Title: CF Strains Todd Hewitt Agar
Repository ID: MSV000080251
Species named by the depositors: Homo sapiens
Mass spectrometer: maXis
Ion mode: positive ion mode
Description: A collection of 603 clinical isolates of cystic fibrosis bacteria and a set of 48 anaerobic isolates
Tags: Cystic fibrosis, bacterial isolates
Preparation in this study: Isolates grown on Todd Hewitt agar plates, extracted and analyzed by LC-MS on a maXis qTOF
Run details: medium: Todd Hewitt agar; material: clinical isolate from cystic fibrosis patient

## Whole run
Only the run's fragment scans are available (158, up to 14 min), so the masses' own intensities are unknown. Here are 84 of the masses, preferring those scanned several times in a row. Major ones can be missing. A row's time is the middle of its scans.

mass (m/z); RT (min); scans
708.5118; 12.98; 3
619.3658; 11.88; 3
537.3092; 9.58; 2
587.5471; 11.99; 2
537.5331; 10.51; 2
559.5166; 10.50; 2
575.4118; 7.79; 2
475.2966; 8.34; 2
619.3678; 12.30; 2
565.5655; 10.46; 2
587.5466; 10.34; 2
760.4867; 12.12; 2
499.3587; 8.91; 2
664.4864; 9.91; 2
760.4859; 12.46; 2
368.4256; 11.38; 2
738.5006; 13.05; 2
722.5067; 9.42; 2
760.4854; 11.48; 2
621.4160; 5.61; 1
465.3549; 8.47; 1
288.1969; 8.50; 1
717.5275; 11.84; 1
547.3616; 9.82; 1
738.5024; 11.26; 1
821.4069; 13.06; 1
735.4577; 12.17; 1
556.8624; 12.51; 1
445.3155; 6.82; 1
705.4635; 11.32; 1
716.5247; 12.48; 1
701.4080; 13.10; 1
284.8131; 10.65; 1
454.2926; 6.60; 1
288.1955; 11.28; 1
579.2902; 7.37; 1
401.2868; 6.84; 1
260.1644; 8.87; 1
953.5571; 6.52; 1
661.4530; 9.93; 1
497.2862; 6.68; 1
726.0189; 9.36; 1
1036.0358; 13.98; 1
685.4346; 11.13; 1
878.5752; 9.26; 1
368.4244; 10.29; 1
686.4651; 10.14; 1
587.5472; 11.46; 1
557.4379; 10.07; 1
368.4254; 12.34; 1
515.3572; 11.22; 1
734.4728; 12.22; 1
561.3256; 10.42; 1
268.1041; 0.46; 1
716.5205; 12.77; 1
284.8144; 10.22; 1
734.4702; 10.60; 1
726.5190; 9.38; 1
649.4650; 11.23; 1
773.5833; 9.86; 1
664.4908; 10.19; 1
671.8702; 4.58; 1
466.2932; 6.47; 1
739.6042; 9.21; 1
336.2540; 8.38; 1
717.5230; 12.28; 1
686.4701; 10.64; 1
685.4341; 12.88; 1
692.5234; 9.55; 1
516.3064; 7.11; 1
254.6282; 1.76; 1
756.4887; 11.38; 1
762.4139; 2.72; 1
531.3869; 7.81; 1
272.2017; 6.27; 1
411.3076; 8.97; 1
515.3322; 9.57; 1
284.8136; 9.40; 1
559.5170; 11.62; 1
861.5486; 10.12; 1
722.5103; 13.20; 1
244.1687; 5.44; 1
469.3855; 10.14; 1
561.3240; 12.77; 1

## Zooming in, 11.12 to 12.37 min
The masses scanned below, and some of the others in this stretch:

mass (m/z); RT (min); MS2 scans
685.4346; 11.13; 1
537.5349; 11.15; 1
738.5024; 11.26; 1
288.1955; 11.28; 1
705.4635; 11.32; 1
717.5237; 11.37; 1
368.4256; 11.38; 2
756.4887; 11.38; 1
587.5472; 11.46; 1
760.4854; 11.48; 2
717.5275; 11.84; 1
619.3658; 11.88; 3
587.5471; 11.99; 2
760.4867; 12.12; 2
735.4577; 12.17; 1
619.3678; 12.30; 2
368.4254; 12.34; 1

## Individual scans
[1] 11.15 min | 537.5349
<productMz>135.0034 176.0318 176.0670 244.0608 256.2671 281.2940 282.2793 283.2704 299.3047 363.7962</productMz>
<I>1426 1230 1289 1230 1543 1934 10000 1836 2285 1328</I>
Best ion formula, uncertain: C34H69N2O2+.

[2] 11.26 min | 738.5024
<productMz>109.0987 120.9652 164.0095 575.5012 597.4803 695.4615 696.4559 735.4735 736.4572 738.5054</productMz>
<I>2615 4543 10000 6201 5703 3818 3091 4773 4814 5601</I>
Ion C39H74NNaO8P+, likely [M+Na]+ of C39H74NO8P; structure open.

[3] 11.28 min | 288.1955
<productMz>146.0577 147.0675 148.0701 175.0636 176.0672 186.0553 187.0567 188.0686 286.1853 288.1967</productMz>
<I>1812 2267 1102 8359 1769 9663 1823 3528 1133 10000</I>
Ion formula C18H26NO2+; adduct and structure open. A better scan would help confirm this.

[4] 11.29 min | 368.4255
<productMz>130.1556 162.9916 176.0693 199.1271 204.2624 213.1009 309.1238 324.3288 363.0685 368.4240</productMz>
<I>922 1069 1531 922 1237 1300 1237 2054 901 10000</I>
Best ion formula, uncertain: C25H54N+. A better scan would help confirm this.

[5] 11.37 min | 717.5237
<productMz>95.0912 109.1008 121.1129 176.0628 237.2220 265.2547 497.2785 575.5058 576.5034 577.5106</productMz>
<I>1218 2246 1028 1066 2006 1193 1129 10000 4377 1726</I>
Best ion formula, uncertain: C39H75NO8P+. The selected precursor is its M+1 isotope peak.

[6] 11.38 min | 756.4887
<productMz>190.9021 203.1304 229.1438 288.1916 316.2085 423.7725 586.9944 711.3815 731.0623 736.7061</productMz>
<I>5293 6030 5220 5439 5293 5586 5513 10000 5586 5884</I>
Best ion formula, uncertain: C40H70NO12+. Much of the strong signal is not assigned to this ion.

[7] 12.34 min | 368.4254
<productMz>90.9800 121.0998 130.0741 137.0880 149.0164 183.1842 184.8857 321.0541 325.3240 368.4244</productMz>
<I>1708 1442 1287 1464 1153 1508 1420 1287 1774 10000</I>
Best ion formula, uncertain: C25H54N+. A better scan would help confirm this. Much of the strong signal is not assigned to this ion.

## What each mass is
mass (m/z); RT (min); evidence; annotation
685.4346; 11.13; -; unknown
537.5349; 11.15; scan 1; tentatively C34H69N2O2+
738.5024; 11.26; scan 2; probably C39H74NO8P [M+Na]+
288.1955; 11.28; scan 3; probably C18H26NO2+
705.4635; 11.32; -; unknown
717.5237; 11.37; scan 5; perhaps an isotope peak of C39H75NO8P+
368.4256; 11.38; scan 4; tentatively C25H54N+
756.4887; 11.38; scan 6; tentatively C40H70NO12+ (the spectrum may be mixed)
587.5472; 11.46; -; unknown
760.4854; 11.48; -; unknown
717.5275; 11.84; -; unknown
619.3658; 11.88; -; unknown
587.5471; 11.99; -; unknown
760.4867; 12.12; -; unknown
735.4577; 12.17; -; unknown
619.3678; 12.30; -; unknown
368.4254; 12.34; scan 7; tentatively C25H54N+ (the spectrum may be mixed)